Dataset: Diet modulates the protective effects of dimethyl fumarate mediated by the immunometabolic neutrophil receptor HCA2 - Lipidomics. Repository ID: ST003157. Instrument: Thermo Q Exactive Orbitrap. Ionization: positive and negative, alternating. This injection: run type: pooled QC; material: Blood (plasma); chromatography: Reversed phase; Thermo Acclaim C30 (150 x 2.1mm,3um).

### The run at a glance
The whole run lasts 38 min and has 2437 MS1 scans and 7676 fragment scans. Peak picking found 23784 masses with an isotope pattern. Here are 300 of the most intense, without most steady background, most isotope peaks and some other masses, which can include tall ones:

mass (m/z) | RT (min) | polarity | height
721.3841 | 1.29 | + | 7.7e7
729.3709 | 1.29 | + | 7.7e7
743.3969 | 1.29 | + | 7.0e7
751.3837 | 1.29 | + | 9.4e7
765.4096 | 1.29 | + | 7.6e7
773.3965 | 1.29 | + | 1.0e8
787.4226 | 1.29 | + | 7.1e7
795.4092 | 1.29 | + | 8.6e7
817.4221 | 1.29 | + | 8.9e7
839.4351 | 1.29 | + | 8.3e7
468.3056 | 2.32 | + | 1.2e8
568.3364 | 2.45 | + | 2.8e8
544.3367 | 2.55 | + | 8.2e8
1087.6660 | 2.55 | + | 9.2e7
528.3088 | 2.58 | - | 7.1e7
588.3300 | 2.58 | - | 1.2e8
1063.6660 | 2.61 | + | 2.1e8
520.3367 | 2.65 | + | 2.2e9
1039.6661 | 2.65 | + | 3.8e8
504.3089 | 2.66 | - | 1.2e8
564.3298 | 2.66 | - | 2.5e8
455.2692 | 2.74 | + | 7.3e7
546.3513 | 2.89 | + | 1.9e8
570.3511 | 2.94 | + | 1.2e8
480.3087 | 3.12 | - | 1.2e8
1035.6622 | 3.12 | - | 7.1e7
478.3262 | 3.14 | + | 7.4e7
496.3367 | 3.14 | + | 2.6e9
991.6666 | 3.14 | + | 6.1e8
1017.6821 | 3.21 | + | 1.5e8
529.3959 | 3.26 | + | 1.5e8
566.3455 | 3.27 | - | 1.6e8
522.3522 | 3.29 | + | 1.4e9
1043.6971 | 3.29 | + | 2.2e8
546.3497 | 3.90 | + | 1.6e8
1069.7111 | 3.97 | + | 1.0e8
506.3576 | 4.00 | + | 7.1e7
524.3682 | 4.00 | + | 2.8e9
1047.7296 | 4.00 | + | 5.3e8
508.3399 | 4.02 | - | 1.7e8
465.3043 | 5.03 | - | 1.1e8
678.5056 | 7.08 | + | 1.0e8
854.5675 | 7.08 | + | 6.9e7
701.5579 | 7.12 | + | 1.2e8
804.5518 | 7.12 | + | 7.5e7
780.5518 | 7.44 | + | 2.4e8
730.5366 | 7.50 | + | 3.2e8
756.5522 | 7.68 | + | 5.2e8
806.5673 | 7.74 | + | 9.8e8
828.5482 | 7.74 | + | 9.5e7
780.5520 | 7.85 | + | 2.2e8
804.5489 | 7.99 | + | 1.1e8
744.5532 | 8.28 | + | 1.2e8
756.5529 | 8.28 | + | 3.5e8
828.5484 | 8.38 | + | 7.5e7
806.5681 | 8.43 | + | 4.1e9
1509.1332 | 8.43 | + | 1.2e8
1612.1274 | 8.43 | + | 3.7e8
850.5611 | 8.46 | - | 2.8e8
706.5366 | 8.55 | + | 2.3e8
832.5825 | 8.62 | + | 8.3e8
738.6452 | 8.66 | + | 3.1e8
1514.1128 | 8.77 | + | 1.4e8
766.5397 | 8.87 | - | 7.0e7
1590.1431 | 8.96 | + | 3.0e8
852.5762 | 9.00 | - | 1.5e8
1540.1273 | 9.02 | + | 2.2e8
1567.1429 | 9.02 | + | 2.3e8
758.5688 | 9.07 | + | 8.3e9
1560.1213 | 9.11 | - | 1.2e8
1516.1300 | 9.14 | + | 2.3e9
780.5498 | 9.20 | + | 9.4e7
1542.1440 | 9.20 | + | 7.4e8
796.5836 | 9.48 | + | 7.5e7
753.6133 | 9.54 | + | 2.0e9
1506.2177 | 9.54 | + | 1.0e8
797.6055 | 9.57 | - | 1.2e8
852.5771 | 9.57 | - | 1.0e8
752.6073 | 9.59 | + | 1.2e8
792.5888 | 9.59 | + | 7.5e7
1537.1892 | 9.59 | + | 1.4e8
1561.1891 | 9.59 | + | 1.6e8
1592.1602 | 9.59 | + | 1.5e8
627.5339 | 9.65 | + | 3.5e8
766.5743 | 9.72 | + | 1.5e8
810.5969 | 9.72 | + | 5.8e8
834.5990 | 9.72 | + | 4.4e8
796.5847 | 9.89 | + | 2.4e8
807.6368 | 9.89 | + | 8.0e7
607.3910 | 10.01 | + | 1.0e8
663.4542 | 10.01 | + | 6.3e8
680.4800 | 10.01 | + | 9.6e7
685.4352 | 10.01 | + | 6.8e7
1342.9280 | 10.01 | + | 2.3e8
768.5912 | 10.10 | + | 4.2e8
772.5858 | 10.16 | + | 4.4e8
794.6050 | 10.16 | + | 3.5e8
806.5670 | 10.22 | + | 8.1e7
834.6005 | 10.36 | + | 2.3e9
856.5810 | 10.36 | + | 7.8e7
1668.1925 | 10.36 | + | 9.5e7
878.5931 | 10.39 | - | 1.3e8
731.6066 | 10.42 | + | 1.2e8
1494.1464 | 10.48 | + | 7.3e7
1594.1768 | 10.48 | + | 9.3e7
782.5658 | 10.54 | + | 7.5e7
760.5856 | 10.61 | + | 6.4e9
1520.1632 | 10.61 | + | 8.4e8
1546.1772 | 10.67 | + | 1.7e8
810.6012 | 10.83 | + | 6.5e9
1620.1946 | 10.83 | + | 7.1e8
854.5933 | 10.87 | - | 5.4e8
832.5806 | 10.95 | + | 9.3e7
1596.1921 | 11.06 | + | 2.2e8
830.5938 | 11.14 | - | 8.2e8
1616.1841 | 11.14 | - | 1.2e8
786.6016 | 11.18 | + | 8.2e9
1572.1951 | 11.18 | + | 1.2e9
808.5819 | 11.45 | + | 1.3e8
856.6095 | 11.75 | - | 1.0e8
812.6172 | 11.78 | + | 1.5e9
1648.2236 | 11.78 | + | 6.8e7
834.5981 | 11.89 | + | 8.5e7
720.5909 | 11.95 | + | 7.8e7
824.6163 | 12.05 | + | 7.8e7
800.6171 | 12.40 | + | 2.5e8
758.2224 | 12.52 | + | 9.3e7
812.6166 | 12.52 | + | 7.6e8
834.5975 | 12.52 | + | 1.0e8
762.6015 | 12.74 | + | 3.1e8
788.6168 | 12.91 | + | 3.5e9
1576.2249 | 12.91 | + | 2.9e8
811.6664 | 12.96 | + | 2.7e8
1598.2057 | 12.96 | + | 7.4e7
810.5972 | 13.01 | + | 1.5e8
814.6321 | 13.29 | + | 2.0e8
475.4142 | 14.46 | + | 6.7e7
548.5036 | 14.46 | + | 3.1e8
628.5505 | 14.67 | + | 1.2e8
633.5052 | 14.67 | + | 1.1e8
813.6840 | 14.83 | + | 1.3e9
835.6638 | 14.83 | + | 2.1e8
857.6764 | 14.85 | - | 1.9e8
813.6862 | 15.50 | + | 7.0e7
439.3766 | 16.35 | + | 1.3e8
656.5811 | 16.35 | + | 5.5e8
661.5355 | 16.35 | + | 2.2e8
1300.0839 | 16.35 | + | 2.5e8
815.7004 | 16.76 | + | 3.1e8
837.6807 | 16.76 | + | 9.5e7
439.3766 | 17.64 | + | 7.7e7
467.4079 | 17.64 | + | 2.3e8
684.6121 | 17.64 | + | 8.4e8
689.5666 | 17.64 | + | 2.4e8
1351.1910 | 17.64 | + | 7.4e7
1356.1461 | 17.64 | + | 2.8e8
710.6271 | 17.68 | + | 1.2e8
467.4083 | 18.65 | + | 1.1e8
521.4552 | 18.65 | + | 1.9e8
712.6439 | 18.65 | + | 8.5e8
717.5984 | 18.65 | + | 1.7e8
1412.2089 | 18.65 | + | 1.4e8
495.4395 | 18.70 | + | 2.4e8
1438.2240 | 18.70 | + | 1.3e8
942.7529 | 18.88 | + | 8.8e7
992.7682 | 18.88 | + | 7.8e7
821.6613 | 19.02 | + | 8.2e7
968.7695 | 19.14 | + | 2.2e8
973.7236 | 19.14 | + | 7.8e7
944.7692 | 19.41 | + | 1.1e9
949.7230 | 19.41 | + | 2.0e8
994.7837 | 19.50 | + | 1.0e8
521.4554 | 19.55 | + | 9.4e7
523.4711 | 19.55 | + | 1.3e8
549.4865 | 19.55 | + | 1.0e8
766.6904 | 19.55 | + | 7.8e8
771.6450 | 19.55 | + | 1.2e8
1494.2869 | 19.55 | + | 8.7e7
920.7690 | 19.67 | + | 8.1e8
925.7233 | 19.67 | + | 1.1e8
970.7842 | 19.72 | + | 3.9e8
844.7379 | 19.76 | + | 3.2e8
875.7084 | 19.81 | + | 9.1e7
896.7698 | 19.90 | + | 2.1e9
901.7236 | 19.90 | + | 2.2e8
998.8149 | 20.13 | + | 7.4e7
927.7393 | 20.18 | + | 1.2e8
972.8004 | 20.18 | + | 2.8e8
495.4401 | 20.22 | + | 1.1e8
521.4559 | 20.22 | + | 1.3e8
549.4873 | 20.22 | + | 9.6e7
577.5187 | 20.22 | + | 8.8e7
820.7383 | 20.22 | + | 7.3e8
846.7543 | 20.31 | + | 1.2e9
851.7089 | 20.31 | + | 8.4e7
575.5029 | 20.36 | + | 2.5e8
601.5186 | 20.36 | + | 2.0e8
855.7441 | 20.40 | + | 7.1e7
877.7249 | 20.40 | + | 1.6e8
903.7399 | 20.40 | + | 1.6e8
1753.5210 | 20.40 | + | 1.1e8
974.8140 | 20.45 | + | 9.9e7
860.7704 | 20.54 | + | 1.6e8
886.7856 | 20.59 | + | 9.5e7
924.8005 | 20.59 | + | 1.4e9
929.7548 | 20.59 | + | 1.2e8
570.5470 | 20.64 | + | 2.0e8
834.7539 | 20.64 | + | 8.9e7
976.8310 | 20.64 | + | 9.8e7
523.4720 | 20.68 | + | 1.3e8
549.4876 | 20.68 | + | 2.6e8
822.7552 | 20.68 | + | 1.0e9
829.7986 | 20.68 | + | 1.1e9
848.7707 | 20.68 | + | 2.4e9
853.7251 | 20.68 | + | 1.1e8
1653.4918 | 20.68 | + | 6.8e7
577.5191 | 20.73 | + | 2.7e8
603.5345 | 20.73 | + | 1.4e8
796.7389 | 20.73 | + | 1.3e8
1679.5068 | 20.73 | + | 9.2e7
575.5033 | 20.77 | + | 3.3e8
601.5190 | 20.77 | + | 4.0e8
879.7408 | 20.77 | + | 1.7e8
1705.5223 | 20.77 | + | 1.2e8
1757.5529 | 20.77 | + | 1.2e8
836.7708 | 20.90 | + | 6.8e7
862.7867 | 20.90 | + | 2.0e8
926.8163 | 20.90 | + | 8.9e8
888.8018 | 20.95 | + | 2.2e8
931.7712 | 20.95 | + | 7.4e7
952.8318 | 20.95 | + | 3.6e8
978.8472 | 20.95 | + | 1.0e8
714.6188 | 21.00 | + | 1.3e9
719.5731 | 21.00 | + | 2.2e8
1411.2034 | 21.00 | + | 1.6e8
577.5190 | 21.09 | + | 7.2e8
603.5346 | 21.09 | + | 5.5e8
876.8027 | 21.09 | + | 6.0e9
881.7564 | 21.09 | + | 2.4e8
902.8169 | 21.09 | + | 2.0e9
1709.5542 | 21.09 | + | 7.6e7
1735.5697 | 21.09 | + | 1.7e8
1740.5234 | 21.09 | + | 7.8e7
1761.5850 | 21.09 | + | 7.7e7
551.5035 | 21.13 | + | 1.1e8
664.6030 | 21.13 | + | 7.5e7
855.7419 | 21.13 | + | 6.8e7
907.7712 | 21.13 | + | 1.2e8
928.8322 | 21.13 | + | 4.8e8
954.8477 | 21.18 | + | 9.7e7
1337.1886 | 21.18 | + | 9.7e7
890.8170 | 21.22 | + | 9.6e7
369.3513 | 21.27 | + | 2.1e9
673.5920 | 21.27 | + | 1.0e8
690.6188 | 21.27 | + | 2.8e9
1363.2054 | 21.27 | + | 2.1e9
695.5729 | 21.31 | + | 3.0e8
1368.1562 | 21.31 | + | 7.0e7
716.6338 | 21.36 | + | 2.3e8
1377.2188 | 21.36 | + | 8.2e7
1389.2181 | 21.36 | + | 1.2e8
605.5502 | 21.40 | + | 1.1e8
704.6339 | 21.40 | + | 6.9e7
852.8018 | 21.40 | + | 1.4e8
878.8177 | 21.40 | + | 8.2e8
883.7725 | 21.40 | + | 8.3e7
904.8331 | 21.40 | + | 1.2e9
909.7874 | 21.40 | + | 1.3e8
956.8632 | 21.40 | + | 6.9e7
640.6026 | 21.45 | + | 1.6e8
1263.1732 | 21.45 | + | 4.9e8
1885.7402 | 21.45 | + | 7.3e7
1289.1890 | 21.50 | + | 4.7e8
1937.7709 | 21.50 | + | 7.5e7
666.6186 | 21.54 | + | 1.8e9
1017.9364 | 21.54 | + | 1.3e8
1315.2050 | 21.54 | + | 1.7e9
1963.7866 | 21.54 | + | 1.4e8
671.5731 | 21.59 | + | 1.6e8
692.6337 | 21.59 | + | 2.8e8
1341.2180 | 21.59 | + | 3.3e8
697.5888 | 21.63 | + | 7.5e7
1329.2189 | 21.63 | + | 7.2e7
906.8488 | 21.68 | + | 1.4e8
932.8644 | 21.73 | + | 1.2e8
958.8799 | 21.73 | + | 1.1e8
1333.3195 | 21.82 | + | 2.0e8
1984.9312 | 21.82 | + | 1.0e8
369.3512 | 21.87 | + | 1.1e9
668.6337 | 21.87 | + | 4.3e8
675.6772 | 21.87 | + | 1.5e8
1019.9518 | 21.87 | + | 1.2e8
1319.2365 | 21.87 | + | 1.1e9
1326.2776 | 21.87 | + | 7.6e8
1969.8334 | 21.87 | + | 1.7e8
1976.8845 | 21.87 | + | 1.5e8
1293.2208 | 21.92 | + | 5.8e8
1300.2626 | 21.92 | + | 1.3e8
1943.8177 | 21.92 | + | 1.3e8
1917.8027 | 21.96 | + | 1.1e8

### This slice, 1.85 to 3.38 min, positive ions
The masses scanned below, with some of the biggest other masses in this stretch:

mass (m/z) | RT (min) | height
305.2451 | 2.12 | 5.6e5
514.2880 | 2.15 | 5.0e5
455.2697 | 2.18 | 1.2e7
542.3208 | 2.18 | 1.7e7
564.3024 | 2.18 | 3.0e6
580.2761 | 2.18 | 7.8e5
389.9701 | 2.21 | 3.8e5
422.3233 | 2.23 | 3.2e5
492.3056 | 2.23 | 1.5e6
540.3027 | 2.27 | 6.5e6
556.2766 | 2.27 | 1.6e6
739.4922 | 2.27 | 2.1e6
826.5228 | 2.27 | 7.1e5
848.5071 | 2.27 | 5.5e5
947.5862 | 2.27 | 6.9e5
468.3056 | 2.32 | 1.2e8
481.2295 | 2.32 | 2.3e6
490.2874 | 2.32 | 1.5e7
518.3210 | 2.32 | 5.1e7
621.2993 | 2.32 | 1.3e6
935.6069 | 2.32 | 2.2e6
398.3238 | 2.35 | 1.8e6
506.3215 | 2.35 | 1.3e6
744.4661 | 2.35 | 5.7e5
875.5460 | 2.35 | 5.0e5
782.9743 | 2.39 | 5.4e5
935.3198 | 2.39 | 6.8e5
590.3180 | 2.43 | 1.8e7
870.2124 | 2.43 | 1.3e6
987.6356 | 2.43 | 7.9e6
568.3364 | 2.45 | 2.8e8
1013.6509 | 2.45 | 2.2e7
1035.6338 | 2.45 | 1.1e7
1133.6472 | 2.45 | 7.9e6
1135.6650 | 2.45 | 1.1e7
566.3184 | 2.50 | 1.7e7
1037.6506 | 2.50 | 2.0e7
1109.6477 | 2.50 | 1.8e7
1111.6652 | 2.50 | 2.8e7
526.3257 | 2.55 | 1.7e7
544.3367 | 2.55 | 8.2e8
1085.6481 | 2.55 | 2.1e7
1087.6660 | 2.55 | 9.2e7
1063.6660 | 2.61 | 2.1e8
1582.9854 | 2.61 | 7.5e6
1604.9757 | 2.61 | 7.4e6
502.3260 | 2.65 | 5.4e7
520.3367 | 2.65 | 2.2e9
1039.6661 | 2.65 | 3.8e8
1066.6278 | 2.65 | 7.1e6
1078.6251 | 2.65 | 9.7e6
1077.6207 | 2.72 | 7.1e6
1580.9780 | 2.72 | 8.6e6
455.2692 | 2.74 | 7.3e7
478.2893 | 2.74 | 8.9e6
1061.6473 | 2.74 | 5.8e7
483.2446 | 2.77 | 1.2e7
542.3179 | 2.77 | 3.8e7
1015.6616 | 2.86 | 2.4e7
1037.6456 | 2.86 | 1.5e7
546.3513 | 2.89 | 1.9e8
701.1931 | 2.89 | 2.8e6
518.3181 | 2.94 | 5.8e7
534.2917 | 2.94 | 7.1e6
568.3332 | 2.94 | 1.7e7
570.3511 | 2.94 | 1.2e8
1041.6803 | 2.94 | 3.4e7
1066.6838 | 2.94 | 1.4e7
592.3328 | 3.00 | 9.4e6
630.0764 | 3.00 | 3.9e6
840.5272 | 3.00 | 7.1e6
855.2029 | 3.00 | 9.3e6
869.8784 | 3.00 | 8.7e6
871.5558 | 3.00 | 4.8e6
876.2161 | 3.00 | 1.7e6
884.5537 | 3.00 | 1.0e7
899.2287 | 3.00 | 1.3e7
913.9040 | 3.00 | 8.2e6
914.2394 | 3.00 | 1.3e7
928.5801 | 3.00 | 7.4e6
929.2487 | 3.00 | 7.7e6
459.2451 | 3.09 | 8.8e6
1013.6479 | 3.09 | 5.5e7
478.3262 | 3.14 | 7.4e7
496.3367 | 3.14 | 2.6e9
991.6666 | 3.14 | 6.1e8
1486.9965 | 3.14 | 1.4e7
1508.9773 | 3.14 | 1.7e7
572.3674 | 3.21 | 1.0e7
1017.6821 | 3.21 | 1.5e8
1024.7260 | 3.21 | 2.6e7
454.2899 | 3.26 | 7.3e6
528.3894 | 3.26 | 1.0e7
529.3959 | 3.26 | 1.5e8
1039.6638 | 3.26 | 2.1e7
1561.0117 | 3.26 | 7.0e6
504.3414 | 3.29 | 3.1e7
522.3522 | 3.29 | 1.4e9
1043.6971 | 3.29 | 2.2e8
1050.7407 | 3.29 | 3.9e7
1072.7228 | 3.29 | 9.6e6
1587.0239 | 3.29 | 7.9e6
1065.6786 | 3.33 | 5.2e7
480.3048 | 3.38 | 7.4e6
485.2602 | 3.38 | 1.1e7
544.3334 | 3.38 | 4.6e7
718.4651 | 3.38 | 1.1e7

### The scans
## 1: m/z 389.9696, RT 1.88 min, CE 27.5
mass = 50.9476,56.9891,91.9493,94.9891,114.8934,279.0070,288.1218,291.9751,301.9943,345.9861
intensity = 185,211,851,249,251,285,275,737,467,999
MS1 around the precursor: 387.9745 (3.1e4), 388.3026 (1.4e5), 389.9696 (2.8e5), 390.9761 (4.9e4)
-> Likely inorganic or metal-containing ion. Estimated probability 0.80.

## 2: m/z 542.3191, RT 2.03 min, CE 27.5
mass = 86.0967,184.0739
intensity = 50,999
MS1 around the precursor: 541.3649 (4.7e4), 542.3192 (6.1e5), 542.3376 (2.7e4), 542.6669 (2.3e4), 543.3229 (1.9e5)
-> Likely the lipid LPC 20:5 (C28H48NO7P, [M+H]+). Estimated probability 0.76.
Fragment ions: 86.0967: C5H12N+; 184.0739: C5H15NO4P+

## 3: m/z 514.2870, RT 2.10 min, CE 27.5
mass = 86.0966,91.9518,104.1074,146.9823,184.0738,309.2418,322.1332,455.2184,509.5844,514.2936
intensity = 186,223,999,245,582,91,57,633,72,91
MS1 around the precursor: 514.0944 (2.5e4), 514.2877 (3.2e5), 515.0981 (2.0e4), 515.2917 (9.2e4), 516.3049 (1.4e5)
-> A weak lead: LPC 16:2, C24H46NO7P, [M+Na]+. Estimated probability 0.59.
Fragment ions: 86.0966: C5H12N+; 104.1074: C5H14NO+; 146.9823: C2H5NaO4P+; 455.2184: C21H37NaO7P+; 514.2936: C24H46NNaO7P+ (precursor)

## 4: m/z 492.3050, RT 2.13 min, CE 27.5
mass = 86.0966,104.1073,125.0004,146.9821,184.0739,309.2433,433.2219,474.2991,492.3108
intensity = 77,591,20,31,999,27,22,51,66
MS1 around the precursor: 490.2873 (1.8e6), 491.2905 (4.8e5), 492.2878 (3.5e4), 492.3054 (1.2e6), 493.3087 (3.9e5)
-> A weak lead: LPC 16:2, C24H46NO7P, [M+H]+. Estimated probability 0.67.
Fragment ions: 86.0966: C5H12N+; 104.1073: C5H14NO+; 184.0739: C5H15NO4P+; 474.2991: C24H45NO6P+; 492.3108: C24H47NO7P+ (precursor)

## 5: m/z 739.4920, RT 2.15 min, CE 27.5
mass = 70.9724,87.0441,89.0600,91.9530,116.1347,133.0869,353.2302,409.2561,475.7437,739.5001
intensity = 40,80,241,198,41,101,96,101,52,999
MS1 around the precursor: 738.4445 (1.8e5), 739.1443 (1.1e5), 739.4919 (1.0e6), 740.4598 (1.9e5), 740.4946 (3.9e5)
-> By mass alone: 89.0600 C4H9O2+, 87.0441 C4H7O2+. Commonly read as 89.0600 (polyethylene glycol unit), though other structures fit. No formula scored well. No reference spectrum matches.

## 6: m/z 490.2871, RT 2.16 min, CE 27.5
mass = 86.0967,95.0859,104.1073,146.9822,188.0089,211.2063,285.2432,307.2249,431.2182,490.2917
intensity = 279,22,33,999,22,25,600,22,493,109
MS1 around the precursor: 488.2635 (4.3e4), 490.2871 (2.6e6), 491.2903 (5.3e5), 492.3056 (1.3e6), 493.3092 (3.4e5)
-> A weak lead: LPC 14:0, C22H46NO7P, [M+Na]+. Estimated probability 0.67.
Fragment ions: 86.0967: C5H12N+; 146.9822: C2H5NaO4P+; 285.2432: C17H33O3+; 431.2182: C19H37NaO7P+; 490.2917: C22H46NNaO7P+ (precursor)

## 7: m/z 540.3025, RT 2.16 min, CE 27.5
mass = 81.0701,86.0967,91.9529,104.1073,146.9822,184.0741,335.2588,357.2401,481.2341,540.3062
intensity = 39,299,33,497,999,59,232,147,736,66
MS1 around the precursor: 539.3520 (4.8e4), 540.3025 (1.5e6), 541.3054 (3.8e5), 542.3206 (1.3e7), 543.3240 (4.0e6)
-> A weak lead: LPC 18:3, C26H48NO7P, [M+Na]+. Estimated probability 0.63.
Fragment ions: 86.0967: C5H12N+; 104.1073: C5H14NO+; 146.9822: C2H5NaO4P+; 481.2341: C23H39NaO7P+; 540.3062: C26H48NNaO7P+ (precursor)

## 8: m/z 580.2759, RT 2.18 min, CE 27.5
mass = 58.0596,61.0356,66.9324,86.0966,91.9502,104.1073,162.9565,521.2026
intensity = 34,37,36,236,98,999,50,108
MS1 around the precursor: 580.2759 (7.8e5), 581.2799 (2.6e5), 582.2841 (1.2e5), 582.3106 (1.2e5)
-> Appears at about the same time as scan 2, and together they fit one molecule, C28H48NO7P, as [M+H]+ there and [M+K]+ here. A weak lead: LPC 20:5, C28H48NO7P, [M+K]+. Estimated probability 0.59.
Fragment ions: 86.0966: C5H12N+; 104.1073: C5H14NO+; 162.9565: C2H5KO4P+

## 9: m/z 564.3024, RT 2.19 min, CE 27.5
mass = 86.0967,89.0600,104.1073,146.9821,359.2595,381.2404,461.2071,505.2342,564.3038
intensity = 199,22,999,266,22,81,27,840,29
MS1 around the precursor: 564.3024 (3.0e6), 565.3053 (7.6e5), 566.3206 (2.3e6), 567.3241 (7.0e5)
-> Appears at about the same time as scan 2, and the two masses fit one molecule, C28H48NO7P, as [M+H]+ there and [M+Na]+ here. A weak lead: LPC 20:5, C28H48NO7P, [M+Na]+. Estimated probability 0.50.
Fragment ions: 86.0967: C5H12N+; 104.1073: C5H14NO+; 146.9821: C2H5NaO4P+; 505.2342: C25H39NaO7P+; 564.3038: C28H48NNaO7P+ (precursor)

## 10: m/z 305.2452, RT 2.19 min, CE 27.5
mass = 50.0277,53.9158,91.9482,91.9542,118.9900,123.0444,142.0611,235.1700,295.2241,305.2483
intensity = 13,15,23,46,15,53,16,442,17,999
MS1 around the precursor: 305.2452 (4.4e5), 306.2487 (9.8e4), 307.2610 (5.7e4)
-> Candidate ion formulas, none certain: C20H33O2+, score 0.12. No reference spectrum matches.

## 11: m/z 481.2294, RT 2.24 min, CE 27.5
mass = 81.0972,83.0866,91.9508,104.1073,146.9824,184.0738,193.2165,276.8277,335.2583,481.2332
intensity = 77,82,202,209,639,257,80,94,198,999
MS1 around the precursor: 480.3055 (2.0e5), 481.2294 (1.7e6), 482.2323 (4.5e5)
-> By mass alone: 104.1073 C5H14NO+, 83.0866 C6H11+. Commonly read as 104.1073 (choline), though other structures fit. No formula scored well. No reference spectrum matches.

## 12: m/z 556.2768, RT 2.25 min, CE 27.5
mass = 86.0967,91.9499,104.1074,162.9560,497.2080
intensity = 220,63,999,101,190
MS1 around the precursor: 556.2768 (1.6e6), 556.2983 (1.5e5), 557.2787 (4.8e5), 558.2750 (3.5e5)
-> Appears at about the same time as scan 7, and the two masses fit one molecule, C26H48NO7P, as [M+Na]+ there and [M+K]+ here. Likely the lipid LPC 18:3 (C26H48NO7P, [M+K]+). Estimated probability 0.73.
Fragment ions: 86.0967: C5H12N+; 104.1074: C5H14NO+; 162.9560: C2H5KO4P+; 497.2080: C23H39KO7P+

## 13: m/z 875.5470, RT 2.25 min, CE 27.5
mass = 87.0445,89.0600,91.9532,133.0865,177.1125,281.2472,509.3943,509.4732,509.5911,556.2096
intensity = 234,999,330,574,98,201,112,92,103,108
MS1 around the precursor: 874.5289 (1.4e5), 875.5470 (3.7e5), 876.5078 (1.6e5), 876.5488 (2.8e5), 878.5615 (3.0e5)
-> By mass alone: 89.0600 C4H9O2+, 87.0445 C4H7O2+. Commonly read as 89.0600 (polyethylene glycol unit), though other structures fit. No formula scored well. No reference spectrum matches.

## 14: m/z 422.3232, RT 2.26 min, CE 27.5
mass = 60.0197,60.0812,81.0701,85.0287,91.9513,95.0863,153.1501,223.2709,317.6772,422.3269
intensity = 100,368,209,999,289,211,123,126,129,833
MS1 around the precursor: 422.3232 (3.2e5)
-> The ion is C25H44NO4+. Estimated probability 1.00. Class: Fatty Acyls.
Fragment ions: 60.0812: C3H10N+; 81.0701: C6H9+; 85.0287: C4H5O2+; 95.0863: C7H11+; 422.3269: C25H44NO4+ (precursor)

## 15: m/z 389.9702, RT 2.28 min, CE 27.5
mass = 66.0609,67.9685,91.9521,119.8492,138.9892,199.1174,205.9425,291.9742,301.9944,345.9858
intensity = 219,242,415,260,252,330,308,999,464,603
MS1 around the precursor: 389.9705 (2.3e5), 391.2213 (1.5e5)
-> Likely inorganic or metal-containing ion. Estimated probability 0.80.

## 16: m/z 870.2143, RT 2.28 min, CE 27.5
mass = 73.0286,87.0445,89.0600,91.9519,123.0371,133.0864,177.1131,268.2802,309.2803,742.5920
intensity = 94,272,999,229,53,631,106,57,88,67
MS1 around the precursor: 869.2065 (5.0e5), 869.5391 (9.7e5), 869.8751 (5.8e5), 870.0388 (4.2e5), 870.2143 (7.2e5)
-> By mass alone: 89.0600 C4H9O2+, 87.0445 C4H7O2+, 73.0286 C3H5O2+. Commonly read as 89.0600 (polyethylene glycol unit), though other structures fit. No formula scored well. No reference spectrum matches. The spectrum may be mixed.

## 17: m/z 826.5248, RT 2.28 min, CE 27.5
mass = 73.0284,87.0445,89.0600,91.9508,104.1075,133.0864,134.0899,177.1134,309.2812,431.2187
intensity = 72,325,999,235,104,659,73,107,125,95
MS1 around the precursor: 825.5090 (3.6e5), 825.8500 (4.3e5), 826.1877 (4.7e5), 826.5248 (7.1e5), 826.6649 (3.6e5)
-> By mass alone: 104.1075 C5H14NO+, 89.0600 C4H9O2+, 87.0445 C4H7O2+, 73.0284 C3H5O2+. Commonly read as 89.0600 (polyethylene glycol unit), though other structures fit. No formula scored well. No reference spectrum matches. The spectrum may be mixed.

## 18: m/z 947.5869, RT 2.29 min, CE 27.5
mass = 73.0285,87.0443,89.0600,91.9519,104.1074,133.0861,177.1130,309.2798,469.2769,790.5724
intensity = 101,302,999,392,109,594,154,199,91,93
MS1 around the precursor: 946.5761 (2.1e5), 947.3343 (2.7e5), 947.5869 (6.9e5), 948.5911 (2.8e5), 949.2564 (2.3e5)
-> By mass alone: 104.1074 C5H14NO+, 89.0600 C4H9O2+, 87.0443 C4H7O2+, 73.0285 C3H5O2+. Commonly read as 89.0600 (polyethylene glycol unit), though other structures fit. No formula scored well. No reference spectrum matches.

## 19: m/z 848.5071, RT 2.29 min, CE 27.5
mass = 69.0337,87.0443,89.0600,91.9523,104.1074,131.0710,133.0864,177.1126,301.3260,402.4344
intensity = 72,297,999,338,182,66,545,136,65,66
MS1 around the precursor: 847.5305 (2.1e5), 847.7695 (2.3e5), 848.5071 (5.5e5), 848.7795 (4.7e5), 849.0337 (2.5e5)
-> By mass alone: 104.1074 C5H14NO+, 89.0600 C4H9O2+, 87.0443 C4H7O2+. Commonly read as 104.1074 (choline), 89.0600 (polyethylene glycol unit), though other structures fit. No formula scored well. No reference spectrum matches.

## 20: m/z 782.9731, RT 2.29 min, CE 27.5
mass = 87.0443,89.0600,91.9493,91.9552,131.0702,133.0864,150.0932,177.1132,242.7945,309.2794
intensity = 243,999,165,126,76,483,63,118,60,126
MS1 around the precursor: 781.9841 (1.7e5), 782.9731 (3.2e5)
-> By mass alone: 89.0600 C4H9O2+, 87.0443 C4H7O2+. Commonly read as 89.0600 (polyethylene glycol unit), though other structures fit. No formula scored well. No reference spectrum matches.

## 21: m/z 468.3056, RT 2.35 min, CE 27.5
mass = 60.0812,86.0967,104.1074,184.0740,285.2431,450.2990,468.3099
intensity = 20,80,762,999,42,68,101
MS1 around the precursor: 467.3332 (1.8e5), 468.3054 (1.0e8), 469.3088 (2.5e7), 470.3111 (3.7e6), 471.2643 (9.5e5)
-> Appears at about the same time as scan 6, and together they fit one molecule, C22H46NO7P, as [M+Na]+ there and [M+H]+ here. Fragments are those of a lysophosphatidylcholine. Mass fits LPC 14:0, C22H46NO7P, as [M+H]+. The spectrum gives chain length, not branching or attachment site.
Fragment ions: 86.0967: C5H12N+; 104.1074: C5H14NO+; 184.0740: C5H15NO4P+; 285.2431: C17H33O3+; 450.2990: C22H45NO6P+; 468.3099: C22H47NO7P+ (precursor)

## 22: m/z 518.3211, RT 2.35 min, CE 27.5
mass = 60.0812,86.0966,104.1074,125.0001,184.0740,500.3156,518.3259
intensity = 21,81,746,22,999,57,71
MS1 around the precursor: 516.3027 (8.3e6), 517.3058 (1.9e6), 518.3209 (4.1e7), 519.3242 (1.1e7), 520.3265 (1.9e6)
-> Elutes with scan 12, and together they fit one molecule, C26H48NO7P, as [M+K]+ there and [M+H]+ here. [M+H]+ of LPC 18:3, C26H48NO7P (rule-based lipid annotation).
Fragment ions: 86.0966: C5H12N+; 104.1074: C5H14NO+; 184.0740: C5H15NO4P+; 500.3156: C26H47NO6P+; 518.3259: C26H49NO7P+ (precursor)

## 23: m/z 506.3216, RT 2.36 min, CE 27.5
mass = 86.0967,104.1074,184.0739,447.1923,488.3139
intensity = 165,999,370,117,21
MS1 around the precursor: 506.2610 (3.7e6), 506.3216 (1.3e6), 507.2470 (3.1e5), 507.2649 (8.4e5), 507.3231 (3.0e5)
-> Candidate ion formulas, none certain: C25H49NO7P+, score 0.64; C23H50NNaO7P+, score 0.26; C27H44N3O6+, score 0.09. The first would be C25H48NO7P as [M+H]+. If C25H49NO7P+: assigned product ions: 184.0739 C5H15NO4P+, 104.1074 C5H14NO+, 86.0967 C5H12N+. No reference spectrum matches. The spectrum may be mixed.

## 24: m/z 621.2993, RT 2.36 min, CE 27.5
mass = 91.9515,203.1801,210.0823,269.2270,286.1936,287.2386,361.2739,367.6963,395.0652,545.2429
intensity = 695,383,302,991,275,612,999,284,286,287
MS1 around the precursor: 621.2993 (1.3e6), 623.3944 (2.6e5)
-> Likely the lipid LPI 20:4 (C29H49O12P, [M+H]+). A better scan would help confirm this. Estimated probability 0.75.
Fragment ions: 203.1801: C15H23+; 269.2270: C20H29+; 287.2386: C20H31O+; 361.2739: C23H37O3+

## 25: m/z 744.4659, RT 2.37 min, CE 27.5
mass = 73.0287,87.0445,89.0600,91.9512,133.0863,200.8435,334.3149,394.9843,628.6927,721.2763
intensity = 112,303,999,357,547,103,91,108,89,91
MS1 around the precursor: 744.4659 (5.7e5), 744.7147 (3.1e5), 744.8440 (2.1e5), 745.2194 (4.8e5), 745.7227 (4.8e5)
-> By mass alone: 89.0600 C4H9O2+, 87.0445 C4H7O2+, 73.0287 C3H5O2+. Commonly read as 89.0600 (polyethylene glycol unit), though other structures fit. No formula scored well. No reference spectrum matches.

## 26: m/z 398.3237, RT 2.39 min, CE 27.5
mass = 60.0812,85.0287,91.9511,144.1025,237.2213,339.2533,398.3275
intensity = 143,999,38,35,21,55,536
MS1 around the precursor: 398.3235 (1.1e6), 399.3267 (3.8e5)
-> The ion is C23H44NO4+. Estimated probability 1.00. Class: Fatty Acyls.
Fragment ions: 60.0812: C3H10N+; 85.0287: C4H5O2+; 339.2533: C20H35O4+; 398.3275: C23H44NO4+ (precursor)

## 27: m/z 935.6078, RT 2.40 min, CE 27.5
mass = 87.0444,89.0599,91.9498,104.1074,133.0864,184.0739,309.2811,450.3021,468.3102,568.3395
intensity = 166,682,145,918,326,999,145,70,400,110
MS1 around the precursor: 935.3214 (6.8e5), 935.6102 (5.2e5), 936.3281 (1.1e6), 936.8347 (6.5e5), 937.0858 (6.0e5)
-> Comes out with scan 21, and the two masses fit one molecule, C22H46NO7P, as [M+H]+ there and [2M+H]+ here. Likely the lipid LPC 14:0 (C22H46NO7P, [2M+H]+). Another ion of the same compound would help confirm this. Estimated probability 0.85. The spectrum may be mixed.
Fragment ions: 87.0444: C4H7O2+; 89.0599: C4H9O2+; 104.1074: C5H14NO+; 133.0864: C6H13O3+; 184.0739: C5H15NO4P+; 309.2811: C20H37O2+

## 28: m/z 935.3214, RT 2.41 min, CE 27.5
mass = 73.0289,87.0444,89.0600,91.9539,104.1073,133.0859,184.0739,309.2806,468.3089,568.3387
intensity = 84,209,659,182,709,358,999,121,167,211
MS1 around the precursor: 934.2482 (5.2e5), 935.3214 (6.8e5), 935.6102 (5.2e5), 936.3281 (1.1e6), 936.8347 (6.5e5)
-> By mass alone: 104.1073 C5H14NO+, 89.0600 C4H9O2+, 87.0444 C4H7O2+, 73.0289 C3H5O2+. Commonly read as 104.1073 (choline), 89.0600 (polyethylene glycol unit), though other structures fit. No formula scored well. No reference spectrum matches.

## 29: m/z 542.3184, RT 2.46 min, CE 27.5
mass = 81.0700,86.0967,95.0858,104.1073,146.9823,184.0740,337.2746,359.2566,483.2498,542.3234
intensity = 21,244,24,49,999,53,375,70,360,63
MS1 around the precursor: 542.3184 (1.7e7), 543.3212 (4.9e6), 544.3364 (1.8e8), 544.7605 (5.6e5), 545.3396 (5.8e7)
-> Likely formula C26H50NO7P ([M+Na]+, ion C26H50NNaO7P+). Estimated probability 0.97. Class: Glycerophospholipids.
Fragment ions: 86.0967: C5H12N+; 104.1073: C5H14NO+; 146.9823: C2H5NaO4P+; 483.2498: C23H41NaO7P+; 542.3234: C26H50NNaO7P+ (precursor)

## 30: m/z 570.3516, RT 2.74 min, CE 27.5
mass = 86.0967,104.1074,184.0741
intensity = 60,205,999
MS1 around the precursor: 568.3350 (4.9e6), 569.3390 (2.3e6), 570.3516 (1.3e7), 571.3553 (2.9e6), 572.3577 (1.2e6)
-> The ion is C30H53NO7P+. Estimated probability 1.00. Class: Glycerophospholipids.
Fragment ions: 86.0967: C5H12N+; 104.1074: C5H14NO+; 184.0741: C5H15NO4P+

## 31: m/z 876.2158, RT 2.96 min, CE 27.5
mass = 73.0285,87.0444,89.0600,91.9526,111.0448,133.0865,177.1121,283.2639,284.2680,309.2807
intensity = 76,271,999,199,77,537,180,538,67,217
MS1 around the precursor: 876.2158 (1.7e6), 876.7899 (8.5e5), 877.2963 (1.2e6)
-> By mass alone: 89.0600 C4H9O2+, 87.0444 C4H7O2+, 73.0285 C3H5O2+. Commonly read as 89.0600 (polyethylene glycol unit), though other structures fit. No formula scored well. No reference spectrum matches.

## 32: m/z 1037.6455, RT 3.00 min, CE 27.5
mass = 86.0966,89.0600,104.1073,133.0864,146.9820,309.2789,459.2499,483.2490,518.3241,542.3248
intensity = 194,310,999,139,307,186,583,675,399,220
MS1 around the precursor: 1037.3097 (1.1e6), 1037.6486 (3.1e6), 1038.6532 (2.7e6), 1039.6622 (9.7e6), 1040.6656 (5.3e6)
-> By mass alone: 104.1073 C5H14NO+, 89.0600 C4H9O2+, 86.0966 C5H12N+. Commonly read as 104.1073 (choline), 89.0600 (polyethylene glycol unit), though other structures fit. No formula scored well. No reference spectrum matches.

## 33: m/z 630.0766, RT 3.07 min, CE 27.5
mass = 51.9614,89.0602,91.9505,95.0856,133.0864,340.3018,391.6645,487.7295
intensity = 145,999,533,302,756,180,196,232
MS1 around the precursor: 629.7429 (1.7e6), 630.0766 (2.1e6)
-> By mass alone: 95.0856 C7H11+, 89.0602 C4H9O2+. Commonly read as 89.0602 (polyethylene glycol unit), though other structures fit. No formula scored well. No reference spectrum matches.

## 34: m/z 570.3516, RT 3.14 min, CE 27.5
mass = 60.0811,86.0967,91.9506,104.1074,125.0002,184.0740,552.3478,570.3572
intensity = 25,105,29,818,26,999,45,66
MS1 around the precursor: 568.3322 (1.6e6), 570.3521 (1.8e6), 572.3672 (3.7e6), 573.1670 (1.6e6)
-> Likely formula C30H52NO7P ([M+H]+, ion C30H53NO7P+). Estimated probability 0.90. Class: Glycerophospholipids. A better scan would help confirm this.
Fragment ions: 86.0967: C5H12N+; 104.1074: C5H14NO+; 184.0740: C5H15NO4P+; 552.3478: C30H51NO6P+; 570.3572: C30H53NO7P+ (precursor)

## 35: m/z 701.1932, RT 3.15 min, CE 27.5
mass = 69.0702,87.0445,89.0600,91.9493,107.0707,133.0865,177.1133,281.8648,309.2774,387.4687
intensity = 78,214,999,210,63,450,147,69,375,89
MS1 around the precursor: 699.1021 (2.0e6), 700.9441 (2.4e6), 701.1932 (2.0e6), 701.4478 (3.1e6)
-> By mass alone: 107.0707 C4H11O3+, 89.0600 C4H9O2+, 87.0445 C4H7O2+, 69.0702 C5H9+. Commonly read as 89.0600 (polyethylene glycol unit), though other structures fit. No formula scored well. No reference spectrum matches. The spectrum may be mixed.

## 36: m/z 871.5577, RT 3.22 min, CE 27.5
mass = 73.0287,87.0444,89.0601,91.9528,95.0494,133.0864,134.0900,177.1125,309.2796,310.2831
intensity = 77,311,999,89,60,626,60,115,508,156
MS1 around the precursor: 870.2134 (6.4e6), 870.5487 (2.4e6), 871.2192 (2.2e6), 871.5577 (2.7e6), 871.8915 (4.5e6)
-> By mass alone: 89.0601 C4H9O2+, 87.0444 C4H7O2+, 73.0287 C3H5O2+. Commonly read as 89.0601 (polyethylene glycol unit), though other structures fit. No formula scored well. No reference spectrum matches. The spectrum may be mixed.

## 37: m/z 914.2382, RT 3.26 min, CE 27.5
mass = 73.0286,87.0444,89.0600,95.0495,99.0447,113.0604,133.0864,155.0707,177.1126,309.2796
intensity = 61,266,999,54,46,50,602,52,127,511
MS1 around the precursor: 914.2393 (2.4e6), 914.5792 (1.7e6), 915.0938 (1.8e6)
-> By mass alone: 89.0600 C4H9O2+, 87.0444 C4H7O2+, 73.0286 C3H5O2+. Commonly read as 89.0600 (polyethylene glycol unit), though other structures fit. No formula scored well. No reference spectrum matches.

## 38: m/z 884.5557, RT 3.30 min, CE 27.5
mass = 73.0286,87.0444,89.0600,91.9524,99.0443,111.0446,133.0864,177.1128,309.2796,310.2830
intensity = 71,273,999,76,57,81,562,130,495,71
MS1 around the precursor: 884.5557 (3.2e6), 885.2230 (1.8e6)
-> By mass alone: 89.0600 C4H9O2+, 87.0444 C4H7O2+, 73.0286 C3H5O2+. Commonly read as 89.0600 (polyethylene glycol unit), though other structures fit. No formula scored well. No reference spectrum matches.

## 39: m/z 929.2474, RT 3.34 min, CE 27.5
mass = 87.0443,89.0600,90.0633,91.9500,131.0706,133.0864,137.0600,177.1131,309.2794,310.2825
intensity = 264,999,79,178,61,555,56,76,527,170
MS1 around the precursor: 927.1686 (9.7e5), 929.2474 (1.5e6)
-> By mass alone: 89.0600 C4H9O2+, 87.0443 C4H7O2+. Commonly read as 89.0600 (polyethylene glycol unit), though other structures fit. No formula scored well. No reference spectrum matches.

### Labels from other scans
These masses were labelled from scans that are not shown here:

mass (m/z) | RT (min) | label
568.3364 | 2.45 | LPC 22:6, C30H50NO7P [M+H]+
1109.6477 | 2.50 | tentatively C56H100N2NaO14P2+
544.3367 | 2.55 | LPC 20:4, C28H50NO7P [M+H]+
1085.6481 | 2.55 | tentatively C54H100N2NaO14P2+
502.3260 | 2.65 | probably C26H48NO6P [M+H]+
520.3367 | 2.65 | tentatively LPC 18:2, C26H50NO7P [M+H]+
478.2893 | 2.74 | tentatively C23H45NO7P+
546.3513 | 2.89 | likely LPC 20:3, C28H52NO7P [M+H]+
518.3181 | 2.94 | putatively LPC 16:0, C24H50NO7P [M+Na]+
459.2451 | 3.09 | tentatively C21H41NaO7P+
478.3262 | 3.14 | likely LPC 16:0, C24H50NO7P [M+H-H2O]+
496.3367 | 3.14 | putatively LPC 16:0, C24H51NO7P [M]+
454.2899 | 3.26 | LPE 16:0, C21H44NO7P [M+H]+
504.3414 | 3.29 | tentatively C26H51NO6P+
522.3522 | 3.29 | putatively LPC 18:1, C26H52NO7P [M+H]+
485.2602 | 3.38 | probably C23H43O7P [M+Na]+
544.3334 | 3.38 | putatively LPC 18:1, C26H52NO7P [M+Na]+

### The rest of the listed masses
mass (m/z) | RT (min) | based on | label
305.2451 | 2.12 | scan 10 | unlabelled
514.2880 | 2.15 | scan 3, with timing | probably [M+Na]+ of the molecule that gives 492.3056 (tentatively LPC 16:2)
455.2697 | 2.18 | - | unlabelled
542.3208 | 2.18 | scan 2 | likely LPC 20:5, C28H48NO7P [M+H]+
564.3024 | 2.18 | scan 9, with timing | probably [M+Na]+ of the molecule that gives 542.3208 (likely LPC 20:5)
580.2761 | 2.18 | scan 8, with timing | probably [M+K]+ of the molecule that gives 542.3208 (likely LPC 20:5)
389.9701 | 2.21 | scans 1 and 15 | probably an inorganic or metal-containing ion
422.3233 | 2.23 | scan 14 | C25H44NO4+
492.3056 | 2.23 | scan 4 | tentatively LPC 16:2, C24H46NO7P [M+H]+
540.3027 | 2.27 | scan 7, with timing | probably [M+Na]+ of the molecule that gives 518.3210 (LPC 18:3)
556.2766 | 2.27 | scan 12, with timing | probably [M+K]+ of the molecule that gives 518.3210 (LPC 18:3)
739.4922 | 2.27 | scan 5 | unlabelled
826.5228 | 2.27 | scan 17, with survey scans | probably an isotope peak of 826.1873
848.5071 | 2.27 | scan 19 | unlabelled
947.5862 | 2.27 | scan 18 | unlabelled
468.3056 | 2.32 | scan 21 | LPC 14:0, C22H46NO7P [M+H]+
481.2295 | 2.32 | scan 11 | unlabelled
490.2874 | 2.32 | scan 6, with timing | probably [M+Na]+ of the molecule that gives 468.3056 (LPC 14:0)
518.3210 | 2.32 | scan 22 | LPC 18:3, C26H48NO7P [M+H]+
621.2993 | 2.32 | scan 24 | likely LPI 20:4, C29H49O12P [M+H]+
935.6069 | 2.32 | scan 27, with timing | probably [2M+H]+ of the molecule that gives 468.3056 (LPC 14:0)
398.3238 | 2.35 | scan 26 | C23H44NO4+
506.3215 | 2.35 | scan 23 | unlabelled
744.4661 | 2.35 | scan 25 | unlabelled
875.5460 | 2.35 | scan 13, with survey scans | probably an isotope peak of 875.2106
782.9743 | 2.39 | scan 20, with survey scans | probably an isotope peak of 782.4693
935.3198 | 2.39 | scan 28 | unlabelled
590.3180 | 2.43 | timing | probably [M+Na]+ of the molecule that gives 568.3364 (LPC 22:6)
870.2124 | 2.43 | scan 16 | unlabelled
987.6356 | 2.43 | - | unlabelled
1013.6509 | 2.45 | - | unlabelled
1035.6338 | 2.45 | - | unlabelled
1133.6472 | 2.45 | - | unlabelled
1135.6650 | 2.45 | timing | probably [2M+H]+ of the molecule that gives 568.3364 (LPC 22:6)
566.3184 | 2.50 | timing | probably [M+Na]+ of the molecule that gives 544.3367 (LPC 20:4)
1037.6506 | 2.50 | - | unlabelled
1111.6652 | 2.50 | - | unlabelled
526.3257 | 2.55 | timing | probably [M+H-H2O]+ of the molecule that gives 544.3367 (LPC 20:4)
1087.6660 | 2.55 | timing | probably [2M+H]+ of the molecule that gives 544.3367 (LPC 20:4)
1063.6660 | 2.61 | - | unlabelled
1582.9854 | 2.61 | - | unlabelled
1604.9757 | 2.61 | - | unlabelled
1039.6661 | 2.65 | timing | probably [2M+H]+ of the molecule that gives 520.3367 (tentatively LPC 18:2)
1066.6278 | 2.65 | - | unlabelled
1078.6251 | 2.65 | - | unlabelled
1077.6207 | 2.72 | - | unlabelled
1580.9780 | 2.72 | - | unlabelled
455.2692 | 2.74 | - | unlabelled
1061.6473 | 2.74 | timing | probably [2M+Na]+ of the molecule that gives 542.3179 (C26H50NO7P)
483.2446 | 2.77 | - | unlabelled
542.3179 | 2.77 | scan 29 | probably C26H50NO7P [M+Na]+
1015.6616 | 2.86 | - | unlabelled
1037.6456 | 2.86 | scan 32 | unlabelled
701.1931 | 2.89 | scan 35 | unlabelled
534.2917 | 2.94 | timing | probably [M+K]+ of the molecule that gives 518.3181 (putatively LPC 16:0)
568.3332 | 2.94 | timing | probably [M+Na]+ of the molecule that gives 546.3513 (likely LPC 20:3)
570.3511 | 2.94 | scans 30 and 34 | probably C30H52NO7P [M+H]+
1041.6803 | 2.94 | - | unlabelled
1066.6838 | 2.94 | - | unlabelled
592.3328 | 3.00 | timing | probably [M+Na]+ of the molecule that gives 570.3511 (C30H52NO7P)
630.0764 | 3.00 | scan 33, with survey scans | probably an isotope peak of 629.7410
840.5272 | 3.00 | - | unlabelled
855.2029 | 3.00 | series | probably an ethoxylated polymer, in a series with steps of C2H4O
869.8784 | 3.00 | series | probably an ethoxylated polymer, in a series with steps of C2H4O
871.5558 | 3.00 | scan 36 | unlabelled
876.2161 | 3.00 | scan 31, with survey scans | probably an isotope peak of 875.8806
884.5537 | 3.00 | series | probably an ethoxylated polymer, in a series with steps of C2H4O
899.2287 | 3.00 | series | probably an ethoxylated polymer, in a series with steps of C2H4O
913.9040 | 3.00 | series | probably an ethoxylated polymer, in a series with steps of C2H4O
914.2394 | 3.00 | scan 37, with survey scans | probably an isotope peak of 913.9040
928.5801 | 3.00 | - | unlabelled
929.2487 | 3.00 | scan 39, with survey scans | probably an isotope peak of 928.5801
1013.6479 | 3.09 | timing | probably [2M+Na]+ of the molecule that gives 478.3262 (likely LPC 16:0)
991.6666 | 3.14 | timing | probably [2M+H]+ of the molecule that gives 478.3262 (likely LPC 16:0)
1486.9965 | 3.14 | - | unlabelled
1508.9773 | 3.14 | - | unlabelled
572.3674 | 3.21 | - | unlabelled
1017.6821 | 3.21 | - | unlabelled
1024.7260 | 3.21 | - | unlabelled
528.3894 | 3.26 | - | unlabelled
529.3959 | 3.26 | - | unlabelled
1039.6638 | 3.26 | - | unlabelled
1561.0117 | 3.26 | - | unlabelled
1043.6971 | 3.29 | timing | probably [2M+H]+ of the molecule that gives 522.3522 (putatively LPC 18:1)
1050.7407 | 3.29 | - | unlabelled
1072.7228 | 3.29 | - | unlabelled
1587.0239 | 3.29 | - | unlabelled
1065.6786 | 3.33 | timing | probably [2M+Na]+ of the molecule that gives 522.3522 (putatively LPC 18:1)
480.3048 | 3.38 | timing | probably [M+NH4]+ of the molecule that gives 485.2602 (C23H43O7P)
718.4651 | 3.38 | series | probably an ethoxylated polymer, in a series with steps of C2H4O

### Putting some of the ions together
- At 2.18 min, 3 masses probably come from one molecule, likely LPC 20:5 (C28H48NO7P): 542.3208 [M+H]+, 564.3024 [M+Na]+ and 580.2761 [M+K]+.
- At 2.23 min, 2 masses probably come from one molecule, tentatively LPC 16:2 (C24H46NO7P): 492.3056 [M+H]+ and 514.2880 [M+Na]+.
- At 2.32 min, 3 masses probably come from one molecule, LPC 14:0 (C22H46NO7P): 468.3056 [M+H]+, 490.2874 [M+Na]+ and 935.6069 [2M+H]+.
- At 2.32 min, 3 masses probably come from one molecule, LPC 18:3 (C26H48NO7P): 518.3210 [M+H]+, 540.3027 [M+Na]+ and 556.2766 [M+K]+.
- At 2.45 min, 3 masses probably come from one molecule, LPC 22:6 (C30H50NO7P): 568.3364 [M+H]+, 590.3180 [M+Na]+ and 1135.6650 [2M+H]+.
- At 2.55 min, 4 masses probably come from one molecule, LPC 20:4 (C28H50NO7P): 544.3367 [M+H]+, 566.3184 [M+Na]+, 526.3257 [M+H-H2O]+ and 1087.6660 [2M+H]+.
- At 2.65 min, 2 masses probably come from one molecule, tentatively LPC 18:2 (C26H50NO7P): 520.3367 [M+H]+ and 1039.6661 [2M+H]+.
- At 2.77 min, 2 masses probably come from one molecule, C26H50NO7P: 542.3179 [M+Na]+ and 1061.6473 [2M+Na]+.
- At 2.89 min, 2 masses probably come from one molecule, likely LPC 20:3 (C28H52NO7P): 546.3513 [M+H]+ and 568.3332 [M+Na]+.
- At 2.94 min, 2 masses probably come from one molecule, putatively LPC 16:0 (C24H50NO7P): 518.3181 [M+Na]+ and 534.2917 [M+K]+.
- At 2.94 min, 2 masses probably come from one molecule, C30H52NO7P: 570.3511 [M+H]+ and 592.3328 [M+Na]+.
- At 3.14 min, 3 masses probably come from one molecule, likely LPC 16:0 (C24H50NO7P): 478.3262 [M+H-H2O]+, 991.6666 [2M+H]+ and 1013.6479 [2M+Na]+.
- At 3.29 min, 3 masses probably come from one molecule, putatively LPC 18:1 (C26H52NO7P): 522.3522 [M+H]+, 1043.6971 [2M+H]+ and 1065.6786 [2M+Na]+.
- At 3.38 min, 2 masses probably come from one molecule, C23H43O7P: 485.2602 [M+Na]+ and 480.3048 [M+NH4]+.